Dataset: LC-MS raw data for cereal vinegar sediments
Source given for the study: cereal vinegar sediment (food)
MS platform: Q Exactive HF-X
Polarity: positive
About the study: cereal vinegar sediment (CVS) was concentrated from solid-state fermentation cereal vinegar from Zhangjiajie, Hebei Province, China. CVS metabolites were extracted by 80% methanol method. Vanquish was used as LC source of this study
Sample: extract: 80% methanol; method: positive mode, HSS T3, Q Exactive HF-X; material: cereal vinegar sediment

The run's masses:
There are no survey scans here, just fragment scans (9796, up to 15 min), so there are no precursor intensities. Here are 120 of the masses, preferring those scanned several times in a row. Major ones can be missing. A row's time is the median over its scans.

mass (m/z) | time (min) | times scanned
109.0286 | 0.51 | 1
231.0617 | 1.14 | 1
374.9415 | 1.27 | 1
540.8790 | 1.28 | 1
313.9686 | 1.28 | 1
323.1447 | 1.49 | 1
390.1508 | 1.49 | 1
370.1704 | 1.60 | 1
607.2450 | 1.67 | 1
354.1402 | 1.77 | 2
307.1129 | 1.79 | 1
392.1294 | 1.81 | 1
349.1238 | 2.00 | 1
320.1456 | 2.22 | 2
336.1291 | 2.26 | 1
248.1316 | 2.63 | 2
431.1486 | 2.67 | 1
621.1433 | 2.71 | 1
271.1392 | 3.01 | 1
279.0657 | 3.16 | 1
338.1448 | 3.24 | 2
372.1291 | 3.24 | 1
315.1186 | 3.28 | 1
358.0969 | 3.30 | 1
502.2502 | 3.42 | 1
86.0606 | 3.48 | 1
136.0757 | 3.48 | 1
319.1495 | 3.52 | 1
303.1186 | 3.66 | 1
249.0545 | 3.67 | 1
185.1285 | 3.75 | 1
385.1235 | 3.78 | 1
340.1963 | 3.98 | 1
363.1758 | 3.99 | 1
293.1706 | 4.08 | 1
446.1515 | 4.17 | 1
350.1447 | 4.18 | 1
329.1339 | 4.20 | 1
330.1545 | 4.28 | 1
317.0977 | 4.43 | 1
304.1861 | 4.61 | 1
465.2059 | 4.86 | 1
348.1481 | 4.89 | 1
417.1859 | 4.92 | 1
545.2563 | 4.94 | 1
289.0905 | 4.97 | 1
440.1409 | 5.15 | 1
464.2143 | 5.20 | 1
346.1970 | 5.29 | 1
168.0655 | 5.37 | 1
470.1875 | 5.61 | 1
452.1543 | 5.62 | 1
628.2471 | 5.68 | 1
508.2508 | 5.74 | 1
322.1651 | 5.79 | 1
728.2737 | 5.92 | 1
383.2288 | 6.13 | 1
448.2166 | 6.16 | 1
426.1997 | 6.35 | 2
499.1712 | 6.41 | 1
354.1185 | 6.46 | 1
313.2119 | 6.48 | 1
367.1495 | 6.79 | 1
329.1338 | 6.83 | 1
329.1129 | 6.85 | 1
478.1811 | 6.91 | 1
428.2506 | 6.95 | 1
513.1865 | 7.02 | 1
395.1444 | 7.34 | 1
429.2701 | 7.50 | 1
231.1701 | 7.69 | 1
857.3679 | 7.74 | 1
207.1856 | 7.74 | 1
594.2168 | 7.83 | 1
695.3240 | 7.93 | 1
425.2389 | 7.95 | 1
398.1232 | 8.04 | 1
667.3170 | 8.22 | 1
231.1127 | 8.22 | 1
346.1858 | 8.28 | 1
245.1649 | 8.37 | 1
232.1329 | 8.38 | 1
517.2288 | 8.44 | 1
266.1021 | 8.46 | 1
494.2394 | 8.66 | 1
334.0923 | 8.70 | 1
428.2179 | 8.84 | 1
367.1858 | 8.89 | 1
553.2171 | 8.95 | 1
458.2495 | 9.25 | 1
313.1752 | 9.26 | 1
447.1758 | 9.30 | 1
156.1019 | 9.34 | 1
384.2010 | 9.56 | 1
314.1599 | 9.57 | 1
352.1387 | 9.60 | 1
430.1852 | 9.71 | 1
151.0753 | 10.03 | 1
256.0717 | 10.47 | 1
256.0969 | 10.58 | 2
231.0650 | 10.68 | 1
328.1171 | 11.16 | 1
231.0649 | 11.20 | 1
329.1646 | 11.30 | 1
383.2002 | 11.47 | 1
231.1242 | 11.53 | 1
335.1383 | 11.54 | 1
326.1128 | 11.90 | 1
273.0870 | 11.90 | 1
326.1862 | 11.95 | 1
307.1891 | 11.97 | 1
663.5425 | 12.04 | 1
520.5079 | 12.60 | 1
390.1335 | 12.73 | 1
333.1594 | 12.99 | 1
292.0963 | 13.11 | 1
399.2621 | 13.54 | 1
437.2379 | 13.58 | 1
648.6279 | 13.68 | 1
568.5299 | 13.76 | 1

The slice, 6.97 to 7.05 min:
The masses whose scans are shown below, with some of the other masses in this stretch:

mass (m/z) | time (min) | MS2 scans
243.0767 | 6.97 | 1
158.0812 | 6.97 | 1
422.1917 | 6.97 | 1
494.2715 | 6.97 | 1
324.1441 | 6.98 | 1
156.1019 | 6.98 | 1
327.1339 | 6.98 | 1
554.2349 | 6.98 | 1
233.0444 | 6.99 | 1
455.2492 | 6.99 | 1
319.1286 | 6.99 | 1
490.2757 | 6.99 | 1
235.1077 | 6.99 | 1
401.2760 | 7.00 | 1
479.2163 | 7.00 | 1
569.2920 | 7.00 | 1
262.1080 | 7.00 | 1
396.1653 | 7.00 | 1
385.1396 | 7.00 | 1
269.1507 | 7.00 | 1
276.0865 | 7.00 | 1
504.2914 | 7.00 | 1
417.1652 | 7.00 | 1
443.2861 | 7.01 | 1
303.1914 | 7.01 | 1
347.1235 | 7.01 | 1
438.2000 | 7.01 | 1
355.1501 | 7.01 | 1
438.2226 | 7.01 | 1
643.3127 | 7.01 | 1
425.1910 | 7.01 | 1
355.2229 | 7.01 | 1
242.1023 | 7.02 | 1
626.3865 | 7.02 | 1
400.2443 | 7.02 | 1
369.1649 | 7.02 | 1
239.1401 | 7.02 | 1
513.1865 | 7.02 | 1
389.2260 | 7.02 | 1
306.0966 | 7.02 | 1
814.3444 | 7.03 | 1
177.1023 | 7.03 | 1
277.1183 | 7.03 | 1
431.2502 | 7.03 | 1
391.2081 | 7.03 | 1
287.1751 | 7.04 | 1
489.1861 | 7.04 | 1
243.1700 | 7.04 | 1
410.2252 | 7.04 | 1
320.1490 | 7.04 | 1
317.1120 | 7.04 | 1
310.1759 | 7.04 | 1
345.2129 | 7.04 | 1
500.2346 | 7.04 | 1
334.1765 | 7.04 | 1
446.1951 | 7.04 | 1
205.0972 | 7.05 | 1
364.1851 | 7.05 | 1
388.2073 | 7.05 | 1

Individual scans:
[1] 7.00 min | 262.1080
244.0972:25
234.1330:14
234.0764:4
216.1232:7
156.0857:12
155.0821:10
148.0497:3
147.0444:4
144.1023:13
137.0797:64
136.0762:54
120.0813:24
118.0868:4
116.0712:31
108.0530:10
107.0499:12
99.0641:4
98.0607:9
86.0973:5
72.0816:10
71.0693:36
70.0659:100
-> Ion formula probably C14H16NO4+. This scan alone may not settle the call. Confidence 0.75.
Assigned peaks:
244.0972 = C14H14NO3+ loss of H2O
136.0762 = C8H10NO+ loss of C6H6O3
120.0813 = C8H10N+ loss of C6H6O4
116.0712 = C5H10NO2+ loss of C9H6O2
107.0499 = C7H7O+ loss of C7H9NO3
98.0607 = C5H8NO+ loss of C9H8O3
72.0816 = C4H10N+ loss of C10H6O4
70.0659 = C4H8N+ loss of C10H8O4

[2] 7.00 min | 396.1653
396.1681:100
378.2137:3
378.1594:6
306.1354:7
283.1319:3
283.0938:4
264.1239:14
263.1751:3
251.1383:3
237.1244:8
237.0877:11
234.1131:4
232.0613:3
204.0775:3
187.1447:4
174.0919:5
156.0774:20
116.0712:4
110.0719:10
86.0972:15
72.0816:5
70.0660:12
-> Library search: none. No confident formula. Losses from the precursor: C5H8O4 to 264.1239, C6H10O5 to 234.1131. Low-mass fragments fit 156.0774 C6H10N3O2+, 116.0712 C5H10NO2+, 110.0719 C5H8N3+, 86.0972 C5H12N+, 72.0816 C4H10N+, 70.0660 C4H8N+. Often a marker: 110.0719 (histidine immonium), 86.0972 (leucine or isoleucine immonium), 70.0660 (proline immonium); isomers are possible.

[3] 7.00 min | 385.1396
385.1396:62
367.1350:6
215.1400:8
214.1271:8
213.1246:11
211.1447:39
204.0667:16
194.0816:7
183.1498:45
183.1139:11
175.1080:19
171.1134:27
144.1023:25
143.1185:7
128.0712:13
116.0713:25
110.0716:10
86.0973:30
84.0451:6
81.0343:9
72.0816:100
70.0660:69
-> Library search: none. Formula candidates: C20H21N2O6+, score 0.54. If right, neutral C20H20N2O6, [M+H]+. If C20H21N2O6+: fragment formulas: 204.0667 C11H10NO3+, 194.0816 C10H12NO3+, 183.1139 C9H15N2O2+, 171.1134 C8H15N2O2+, 144.1023 C7H14NO2+, 128.0712 C6H10NO2+, 116.0713 C5H10NO2+, 86.0973 C5H12N+, 84.0451 C4H6NO+, 81.0343 C5H5O+, 72.0816 C4H10N+, 70.0660 C4H8N+.

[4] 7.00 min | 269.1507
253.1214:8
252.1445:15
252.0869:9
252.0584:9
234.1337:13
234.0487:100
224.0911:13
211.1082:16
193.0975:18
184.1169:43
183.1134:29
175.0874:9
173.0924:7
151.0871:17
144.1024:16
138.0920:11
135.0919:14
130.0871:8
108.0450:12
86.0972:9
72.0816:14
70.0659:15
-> Ion formula probably C13H21N2O4+. This scan alone may not settle the call.

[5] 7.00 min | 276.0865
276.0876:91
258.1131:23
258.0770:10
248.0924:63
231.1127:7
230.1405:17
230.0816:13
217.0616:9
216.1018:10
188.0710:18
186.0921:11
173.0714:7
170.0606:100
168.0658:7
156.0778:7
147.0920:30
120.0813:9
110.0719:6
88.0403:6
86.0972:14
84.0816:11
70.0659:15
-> Ion formula probably C14H14NO5+. Confidence 0.79.
Assigned peaks:
276.0876 = precursor
258.0770 = C14H12NO4+ loss of H2O
248.0924 = C13H14NO4+ loss of CO
230.0816 = C13H12NO3+ loss of CH2O2
188.0710 = C11H10NO2+ loss of C3H4O3
186.0921 = C12H12NO+ loss of C2H2O4
170.0606 = C11H8NO+ loss of C3H6O4
168.0658 = C8H10NO3+ loss of C6H4O2
120.0813 = C8H10N+ loss of C6H4O5
88.0403 = C3H6NO2+ loss of C11H8O3
70.0659 = C4H8N+

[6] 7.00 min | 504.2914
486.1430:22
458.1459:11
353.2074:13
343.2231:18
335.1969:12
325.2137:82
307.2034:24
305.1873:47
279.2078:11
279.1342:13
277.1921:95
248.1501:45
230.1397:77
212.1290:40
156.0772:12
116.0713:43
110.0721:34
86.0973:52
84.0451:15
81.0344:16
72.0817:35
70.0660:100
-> Likely formula C23H41N3O9 ([M+H]+, ion C23H42N3O9+). Confidence 0.72.
Assigned peaks:
353.2074 = C18H29N2O5+ loss of C5H13NO4
343.2231 = C17H31N2O5+ loss of C6H11NO4
325.2137 = C17H29N2O4+ loss of C6H13NO5
307.2034 = C17H27N2O3+ loss of C6H15NO6
279.2078 = C16H27N2O2+
277.1921 = C16H25N2O2+
248.1501 = C11H22NO5+
230.1397 = C11H20NO4+
212.1290 = C11H18NO3+
156.0772 = C6H10N3O2+
116.0713 = C5H10NO2+
110.0721 = C5H8N3+
86.0973 = C5H12N+
84.0451 = C4H6NO+
81.0344 = C5H5O+
72.0817 = C4H10N+
70.0660 = C4H8N+

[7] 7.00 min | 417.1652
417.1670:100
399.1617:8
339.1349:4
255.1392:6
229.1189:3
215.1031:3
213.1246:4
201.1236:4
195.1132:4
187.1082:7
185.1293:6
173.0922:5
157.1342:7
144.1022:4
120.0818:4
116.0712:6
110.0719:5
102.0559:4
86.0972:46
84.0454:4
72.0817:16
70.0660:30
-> Formula C21H24N2O7 ([M+H]+), rings plus double bonds: 11. No structure assigned.
Assigned peaks:
417.1670 = precursor
339.1349 = C19H19N2O4+ loss of C2H6O3
255.1392 = C17H19O2+ loss of C4H6N2O5
229.1189 = C10H17N2O4+ loss of C11H8O3
215.1031 = C9H15N2O4+
213.1246 = C10H17N2O3+
201.1236 = C9H17N2O3+
195.1132 = C10H15N2O2+
187.1082 = C8H15N2O3+
185.1293 = C9H17N2O2+
173.0922 = C7H13N2O3+
157.1342 = C8H17N2O+
144.1022 = C7H14NO2+
120.0818 = C8H10N+
116.0712 = C5H10NO2+
102.0559 = C4H8NO2+
86.0972 = C5H12N+
84.0454 = C4H6NO+
72.0817 = C4H10N+
70.0660 = C4H8N+

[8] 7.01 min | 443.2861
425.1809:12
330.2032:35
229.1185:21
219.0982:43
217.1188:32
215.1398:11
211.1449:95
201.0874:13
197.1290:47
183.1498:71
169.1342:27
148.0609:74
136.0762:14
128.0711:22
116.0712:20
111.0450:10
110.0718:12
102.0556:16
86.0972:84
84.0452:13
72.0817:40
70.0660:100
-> Likely formula C21H38N4O6 ([M+H]+, ion C21H39N4O6+). Confidence 0.97.
Assigned peaks:
330.2032 = C15H28N3O5+ loss of C6H11NO
229.1185 = C10H17N2O4+
219.0982 = C8H15N2O5+
217.1188 = C9H17N2O4+
215.1398 = C10H19N2O3+
211.1449 = C11H19N2O2+
201.0874 = C8H13N2O4+
197.1290 = C10H17N2O2+
183.1498 = C10H19N2O+
169.1342 = C9H17N2O+
148.0609 = C5H10NO4+
136.0762 = C8H10NO+
128.0711 = C6H10NO2+
116.0712 = C5H10NO2+
111.0450 = C6H7O2+
110.0718 = C5H8N3+
102.0556 = C4H8NO2+
86.0972 = C5H12N+
84.0452 = C4H6NO+
72.0817 = C4H10N+
70.0660 = C4H8N+

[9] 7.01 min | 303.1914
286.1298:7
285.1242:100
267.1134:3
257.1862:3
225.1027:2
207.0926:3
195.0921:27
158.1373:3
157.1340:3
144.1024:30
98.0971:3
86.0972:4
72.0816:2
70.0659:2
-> Ion formula probably C14H27N2O5+. The call may need more than this one scan. Much of the strong signal is not assigned to this ion.

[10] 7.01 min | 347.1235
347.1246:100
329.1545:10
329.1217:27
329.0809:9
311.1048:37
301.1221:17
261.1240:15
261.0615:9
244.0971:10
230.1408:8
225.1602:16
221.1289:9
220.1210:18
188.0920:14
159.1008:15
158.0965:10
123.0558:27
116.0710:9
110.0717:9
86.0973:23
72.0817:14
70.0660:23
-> Ion formula probably C17H19N2O6+. This scan alone may not settle the call. Confidence 0.79.
Assigned peaks:
347.1246 = precursor
311.1048 = C17H15N2O4+ loss of 2 H2O
261.1240 = C14H17N2O3+ loss of C3H2O3
244.0971 = C14H14NO3+ loss of C3H5NO3
220.1210 = C12H16N2O2+•
188.0920 = C8H14NO4+ loss of C9H5NO2
158.0965 = C11H12N+ loss of C6H7NO6
123.0558 = C6H7N2O+
116.0710 = C5H10NO2+
86.0973 = C5H12N+
72.0817 = C4H10N+
70.0660 = C4H8N+

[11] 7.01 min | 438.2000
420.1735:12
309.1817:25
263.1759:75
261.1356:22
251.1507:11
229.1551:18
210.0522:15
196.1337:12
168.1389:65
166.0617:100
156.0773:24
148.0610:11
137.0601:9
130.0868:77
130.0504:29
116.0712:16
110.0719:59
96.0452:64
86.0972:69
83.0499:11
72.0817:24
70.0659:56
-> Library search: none. Formula candidates: C22H29N3NaO5+, score 0.09. Low-mass fragments fit 168.1389 C10H18NO+, 156.0773 C6H10N3O2+, 148.0610 C5H10NO4+, 130.0868 C6H12NO2+, 130.0504 C5H8NO3+, 116.0712 C5H10NO2+, 110.0719 C5H8N3+, 96.0452 C5H6NO+, 86.0972 C5H12N+, 83.0499 C5H7O+, 72.0817 C4H10N+, 70.0659 C4H8N+. Often a marker: 110.0719 (histidine immonium), 86.0972 (leucine or isoleucine immonium), 70.0659 (proline immonium); isomers are possible.

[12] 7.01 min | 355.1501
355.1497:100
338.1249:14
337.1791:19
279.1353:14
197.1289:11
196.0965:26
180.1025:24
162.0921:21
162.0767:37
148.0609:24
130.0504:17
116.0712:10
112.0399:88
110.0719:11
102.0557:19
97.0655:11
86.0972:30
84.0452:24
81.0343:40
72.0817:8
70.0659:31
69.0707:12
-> Likely formula C16H22N2O7 ([M+H]+, ion C16H23N2O7+). Confidence 0.87.
Assigned peaks:
355.1497 = precursor
338.1249 = C16H20NO7+ loss of NH3
279.1353 = C14H19N2O4+ loss of C2H4O3
197.1289 = C10H17N2O2+ loss of C6H6O5
180.1025 = C10H14NO2+ loss of C6H9NO5
162.0921 = C10H12NO+ loss of C6H11NO6
162.0767 = C6H12NO4+ loss of C10H11NO3
148.0609 = C5H10NO4+
130.0504 = C5H8NO3+
116.0712 = C5H10NO2+
112.0399 = C5H6NO2+
102.0557 = C4H8NO2+
97.0655 = C6H9O+
86.0972 = C5H12N+
84.0452 = C4H6NO+
81.0343 = C5H5O+
72.0817 = C4H10N+
70.0659 = C4H8N+
69.0707 = C5H9+

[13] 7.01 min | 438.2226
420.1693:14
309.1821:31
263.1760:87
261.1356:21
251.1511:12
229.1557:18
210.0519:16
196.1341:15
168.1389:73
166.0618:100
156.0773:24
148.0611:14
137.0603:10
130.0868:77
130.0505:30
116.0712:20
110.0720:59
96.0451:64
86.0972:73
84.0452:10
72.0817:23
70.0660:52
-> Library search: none. Formula candidates: C21H32N3O7+, score 0.13. Losses from the precursor: C5H7NO3 to 309.1821. Low-mass fragments fit 168.1389 C10H18NO+, 156.0773 C6H10N3O2+, 148.0611 C5H10NO4+, 130.0868 C6H12NO2+, 130.0505 C5H8NO3+, 116.0712 C5H10NO2+, 110.0720 C5H8N3+, 96.0451 C5H6NO+, 86.0972 C5H12N+, 84.0452 C4H6NO+, 72.0817 C4H10N+, 70.0660 C4H8N+. Often a marker: 110.0720 (histidine immonium), 86.0972 (leucine or isoleucine immonium), 70.0660 (proline immonium); isomers are possible.

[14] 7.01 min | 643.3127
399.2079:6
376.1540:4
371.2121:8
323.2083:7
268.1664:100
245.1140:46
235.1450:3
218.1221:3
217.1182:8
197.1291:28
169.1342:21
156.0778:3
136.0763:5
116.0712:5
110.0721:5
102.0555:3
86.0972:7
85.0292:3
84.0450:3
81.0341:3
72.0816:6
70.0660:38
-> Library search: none. No confident formula. Low-mass fragments fit 169.1342 C9H17N2O+, 136.0763 C8H10NO+, 110.0721 C5H8N3+, 86.0972 C5H12N+, 72.0816 C4H10N+, 70.0660 C4H8N+. Often a marker: 70.0660 (proline immonium); isomers are possible.

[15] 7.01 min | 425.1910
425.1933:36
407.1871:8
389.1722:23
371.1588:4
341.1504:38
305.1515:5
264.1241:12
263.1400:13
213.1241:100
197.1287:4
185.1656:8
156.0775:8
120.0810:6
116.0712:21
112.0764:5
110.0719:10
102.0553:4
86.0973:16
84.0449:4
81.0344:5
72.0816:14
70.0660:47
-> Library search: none. Formula candidates: C19H26N6NaO4+, score 0.39; C20H29N2O8+, score 0.23. Losses from the precursor: 2 H2O to 389.1722, C6H10O5 to 263.1400. Low-mass fragments fit 156.0775 C6H10N3O2+, 120.0810 C8H10N+, 116.0712 C5H10NO2+, 110.0719 C5H8N3+, 86.0973 C5H12N+, 81.0344 C5H5O+, 72.0816 C4H10N+, 70.0660 C4H8N+. Often a marker: 86.0973 (leucine or isoleucine immonium), 70.0660 (proline immonium); isomers are possible.

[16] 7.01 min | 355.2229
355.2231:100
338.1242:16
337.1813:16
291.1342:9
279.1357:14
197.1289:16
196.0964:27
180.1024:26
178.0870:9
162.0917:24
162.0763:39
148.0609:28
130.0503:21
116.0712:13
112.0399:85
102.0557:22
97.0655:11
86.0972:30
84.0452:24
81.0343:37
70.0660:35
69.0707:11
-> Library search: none. Formula candidates: C18H31N2O5+, score 0.43. Low-mass fragments fit 130.0503 C5H8NO3+, 116.0712 C5H10NO2+, 112.0399 C5H6NO2+, 102.0557 C4H8NO2+, 97.0655 C6H9O+, 86.0972 C5H12N+, 84.0452 C4H6NO+, 81.0343 C5H5O+, 70.0660 C4H8N+, 69.0707 C5H9+. Often a marker: 86.0972 (leucine or isoleucine immonium), 84.0452 (glutamate or glutamine fragment), 70.0660 (proline immonium); isomers are possible.

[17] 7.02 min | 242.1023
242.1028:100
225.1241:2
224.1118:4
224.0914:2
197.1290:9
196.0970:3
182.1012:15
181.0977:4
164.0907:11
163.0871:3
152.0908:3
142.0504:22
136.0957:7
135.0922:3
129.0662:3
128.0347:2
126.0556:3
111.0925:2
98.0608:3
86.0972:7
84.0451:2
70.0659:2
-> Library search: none. No confident formula. Losses from the precursor: CH2O2 to 196.0970. Low-mass fragments fit 142.0504 C6H8NO3+, 135.0922 C8H11N2+, 128.0347 C5H6NO3+, 126.0556 C6H8NO2+, 111.0925 C6H11N2+, 98.0608 C5H8NO+, 86.0972 C5H12N+, 84.0451 C4H6NO+, 70.0659 C4H8N+. Often a marker: 86.0972 (leucine or isoleucine immonium); isomers are possible.

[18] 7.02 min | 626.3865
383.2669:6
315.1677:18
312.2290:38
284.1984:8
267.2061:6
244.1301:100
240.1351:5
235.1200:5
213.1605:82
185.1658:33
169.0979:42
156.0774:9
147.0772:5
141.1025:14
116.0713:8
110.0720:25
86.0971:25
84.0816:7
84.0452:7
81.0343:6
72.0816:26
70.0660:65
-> Ion formula probably C29H52N7O8+. Confidence 0.52.
Assigned peaks:
315.1677 = C13H23N4O5+
312.2290 = C16H30N3O3+
284.1984 = C14H26N3O3+
244.1301 = C10H18N3O4+
240.1351 = C11H18N3O3+
235.1200 = C11H15N4O2+
213.1605 = C11H21N2O2+
185.1658 = C10H21N2O+
169.0979 = C8H13N2O2+
156.0774 = C6H10N3O2+
147.0772 = C5H11N2O3+
141.1025 = C7H13N2O+
116.0713 = C5H10NO2+
110.0720 = C5H8N3+
86.0971 = C5H12N+
84.0816 = C5H10N+
84.0452 = C4H6NO+
81.0343 = C5H5O+
72.0816 = C4H10N+
70.0660 = C4H8N+

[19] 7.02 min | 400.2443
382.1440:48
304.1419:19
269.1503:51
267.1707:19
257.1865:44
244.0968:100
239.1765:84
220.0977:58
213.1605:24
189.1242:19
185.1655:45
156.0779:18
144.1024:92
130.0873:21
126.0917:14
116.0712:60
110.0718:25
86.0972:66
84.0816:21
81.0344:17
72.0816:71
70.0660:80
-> Ion formula probably C19H34N3O6+. Confidence 0.56.
Assigned peaks:
304.1419 = C16H20N2O4+•
269.1503 = C13H21N2O4+ loss of C6H13NO2
267.1707 = C14H23N2O3+ loss of C5H11NO3
257.1865 = C13H25N2O3+ loss of C6H9NO3
239.1765 = C13H23N2O2+ loss of C6H11NO4
220.0977 = C12H14NO3+
213.1605 = C11H21N2O2+ loss of C8H13NO4
189.1242 = C8H17N2O3+
185.1655 = C10H21N2O+
156.0779 = C6H10N3O2+
144.1024 = C7H14NO2+
130.0873 = C6H12NO2+
126.0917 = C7H12NO+
116.0712 = C5H10NO2+
110.0718 = C5H8N3+
86.0972 = C5H12N+
84.0816 = C5H10N+
81.0344 = C5H5O+
72.0816 = C4H10N+
70.0660 = C4H8N+

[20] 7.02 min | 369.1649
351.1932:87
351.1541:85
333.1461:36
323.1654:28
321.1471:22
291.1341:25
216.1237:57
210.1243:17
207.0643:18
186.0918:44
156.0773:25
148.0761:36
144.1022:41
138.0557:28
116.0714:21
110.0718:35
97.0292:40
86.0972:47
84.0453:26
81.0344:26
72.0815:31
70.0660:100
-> Ion formula probably C17H25N2O7+. This ion alone may not settle the call. Confidence 0.51.
Assigned peaks:
333.1461 = C17H21N2O5+ loss of 2 H2O
321.1471 = C16H21N2O5+ loss of CH4O2
291.1341 = C15H19N2O4+ loss of C2H6O3
216.1237 = C10H18NO4+ loss of C7H7NO3
186.0918 = C12H12NO+ loss of C5H13NO6
148.0761 = C9H10NO+
144.1022 = C7H14NO2+
138.0557 = C7H8NO2+
116.0714 = C5H10NO2+
97.0292 = C5H5O2+
86.0972 = C5H12N+
84.0453 = C4H6NO+
81.0344 = C5H5O+
72.0815 = C4H10N+
70.0660 = C4H8N+

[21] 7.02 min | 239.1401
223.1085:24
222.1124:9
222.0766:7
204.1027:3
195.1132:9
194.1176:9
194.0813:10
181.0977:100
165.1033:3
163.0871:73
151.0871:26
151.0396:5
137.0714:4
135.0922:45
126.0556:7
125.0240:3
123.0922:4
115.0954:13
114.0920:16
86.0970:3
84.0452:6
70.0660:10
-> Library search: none. No confident formula. Low-mass fragments fit 151.0871 C8H11N2O+, 135.0922 C8H11N2+, 126.0556 C6H8NO2+, 114.0920 C6H12NO+, 84.0452 C4H6NO+, 70.0660 C4H8N+.

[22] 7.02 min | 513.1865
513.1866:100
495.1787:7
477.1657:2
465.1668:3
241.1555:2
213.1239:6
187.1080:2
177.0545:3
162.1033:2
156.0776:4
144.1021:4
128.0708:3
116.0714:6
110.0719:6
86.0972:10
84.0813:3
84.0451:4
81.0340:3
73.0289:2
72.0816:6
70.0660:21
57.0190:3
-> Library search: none. No confident formula. Losses from the precursor: H2O to 495.1787. Low-mass fragments fit 162.1033 C9H12N3+, 156.0776 C6H10N3O2+, 128.0708 C6H10NO2+, 116.0714 C5H10NO2+, 110.0719 C5H8N3+, 86.0972 C5H12N+, 84.0813 C5H10N+, 84.0451 C4H6NO+, 81.0340 C5H5O+, 73.0289 C3H5O2+, 72.0816 C4H10N+, 70.0660 C4H8N+. Often a marker: 110.0719 (histidine immonium), 86.0972 (leucine or isoleucine immonium), 84.0451 (glutamate or glutamine fragment); isomers are possible.

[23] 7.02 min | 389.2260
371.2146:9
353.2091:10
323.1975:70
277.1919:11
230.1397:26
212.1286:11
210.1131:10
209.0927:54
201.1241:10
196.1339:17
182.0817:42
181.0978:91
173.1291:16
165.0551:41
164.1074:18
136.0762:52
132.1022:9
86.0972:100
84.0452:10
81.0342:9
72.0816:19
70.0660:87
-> Ion formula C18H33N2O7+; adduct and structure open. Confidence 0.94. Class: Carboxylic acids and derivatives.
Assigned peaks:
353.2091 = C18H29N2O5+ loss of 2 H2O
323.1975 = C17H27N2O4+
277.1919 = C16H25N2O2+
230.1397 = C11H20NO4+ loss of C7H13NO3
212.1286 = C11H18NO3+ loss of C7H15NO4
210.1131 = C11H16NO3+ loss of C7H17NO4
209.0927 = C10H13N2O3+
201.1241 = C9H17N2O3+ loss of C9H16O4
196.1339 = C11H18NO2+ loss of C7H15NO5
182.0817 = C9H12NO3+
181.0978 = C9H13N2O2+
173.1291 = C8H17N2O2+
165.0551 = C9H9O3+
164.1074 = C10H14NO+
136.0762 = C8H10NO+
132.1022 = C6H14NO2+
86.0972 = C5H12N+
84.0452 = C4H6NO+
81.0342 = C5H5O+
72.0816 = C4H10N+
70.0660 = C4H8N+

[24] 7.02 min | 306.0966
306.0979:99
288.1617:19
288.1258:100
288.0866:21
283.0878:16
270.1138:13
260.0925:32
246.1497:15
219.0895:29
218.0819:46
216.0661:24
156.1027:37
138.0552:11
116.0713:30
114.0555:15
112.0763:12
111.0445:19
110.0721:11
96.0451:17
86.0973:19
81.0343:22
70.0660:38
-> Ion formula C15H16NO6+; adduct and structure open. Confidence 0.99.
Assigned peaks:
306.0979 = precursor
260.0925 = C14H14NO4+ loss of CH2O2
219.0895 = C12H13NO3+•
218.0819 = C12H12NO3+ loss of C3H4O3
216.0661 = C12H10NO3+ loss of C3H6O3
138.0552 = C7H8NO2+ loss of C8H8O4
116.0713 = C5H10NO2+ loss of C10H6O4
114.0555 = C5H8NO2+ loss of C10H8O4
112.0763 = C6H10NO+ loss of C9H6O5
111.0445 = C6H7O2+ loss of C9H9NO4
96.0451 = C5H6NO+
81.0343 = C5H5O+
70.0660 = C4H8N+

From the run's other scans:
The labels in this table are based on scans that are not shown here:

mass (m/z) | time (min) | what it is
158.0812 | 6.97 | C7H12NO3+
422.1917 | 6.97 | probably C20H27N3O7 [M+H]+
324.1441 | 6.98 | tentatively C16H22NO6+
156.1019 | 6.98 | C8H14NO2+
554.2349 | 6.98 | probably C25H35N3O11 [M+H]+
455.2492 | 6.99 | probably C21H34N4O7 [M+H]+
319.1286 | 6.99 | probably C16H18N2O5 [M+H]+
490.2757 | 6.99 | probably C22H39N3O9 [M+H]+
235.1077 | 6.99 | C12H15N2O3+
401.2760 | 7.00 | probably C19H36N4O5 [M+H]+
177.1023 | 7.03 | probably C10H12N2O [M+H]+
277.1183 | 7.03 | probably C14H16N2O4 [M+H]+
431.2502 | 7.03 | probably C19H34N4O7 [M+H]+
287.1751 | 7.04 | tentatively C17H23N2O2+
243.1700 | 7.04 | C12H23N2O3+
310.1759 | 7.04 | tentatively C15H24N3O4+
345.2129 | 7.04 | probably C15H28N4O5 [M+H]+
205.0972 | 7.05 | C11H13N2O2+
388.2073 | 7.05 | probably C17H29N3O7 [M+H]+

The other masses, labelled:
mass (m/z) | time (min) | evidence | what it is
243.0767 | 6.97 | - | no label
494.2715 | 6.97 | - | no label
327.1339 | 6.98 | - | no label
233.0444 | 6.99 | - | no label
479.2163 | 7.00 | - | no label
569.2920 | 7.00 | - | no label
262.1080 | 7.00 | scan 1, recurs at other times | tentatively C14H16NO4+ (perhaps background, or a peak's tail)
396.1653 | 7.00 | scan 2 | no label
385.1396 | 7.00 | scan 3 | no label
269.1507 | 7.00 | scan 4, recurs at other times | tentatively C13H21N2O4+ (perhaps background, or a peak's tail)
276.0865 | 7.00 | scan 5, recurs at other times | tentatively C14H14NO5+ (perhaps background, or a peak's tail)
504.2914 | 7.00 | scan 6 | probably C23H41N3O9 [M+H]+
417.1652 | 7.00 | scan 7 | probably C21H24N2O7 [M+H]+
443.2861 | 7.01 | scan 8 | probably C21H38N4O6 [M+H]+
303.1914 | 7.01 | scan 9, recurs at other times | tentatively C14H27N2O5+ (the spectrum may be mixed) (perhaps background, or a peak's tail)
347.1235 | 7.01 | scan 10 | tentatively C17H19N2O6+
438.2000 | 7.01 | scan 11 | no label
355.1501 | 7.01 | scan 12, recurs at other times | probably C16H22N2O7 [M+H]+ (perhaps background, or a peak's tail)
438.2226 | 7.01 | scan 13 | no label
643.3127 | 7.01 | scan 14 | no label
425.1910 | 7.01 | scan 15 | no label
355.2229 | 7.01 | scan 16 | no label
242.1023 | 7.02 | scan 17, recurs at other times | no label (perhaps background, or a peak's tail)
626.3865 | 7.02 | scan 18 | tentatively C29H52N7O8+
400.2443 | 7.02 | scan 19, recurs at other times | tentatively C19H34N3O6+ (perhaps background, or a peak's tail)
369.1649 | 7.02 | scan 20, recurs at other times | tentatively C17H25N2O7+ (perhaps background, or a peak's tail)
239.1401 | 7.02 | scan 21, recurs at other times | no label (perhaps background, or a peak's tail)
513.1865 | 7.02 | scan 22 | no label
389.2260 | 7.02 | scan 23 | C18H33N2O7+
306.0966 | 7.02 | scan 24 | C15H16NO6+
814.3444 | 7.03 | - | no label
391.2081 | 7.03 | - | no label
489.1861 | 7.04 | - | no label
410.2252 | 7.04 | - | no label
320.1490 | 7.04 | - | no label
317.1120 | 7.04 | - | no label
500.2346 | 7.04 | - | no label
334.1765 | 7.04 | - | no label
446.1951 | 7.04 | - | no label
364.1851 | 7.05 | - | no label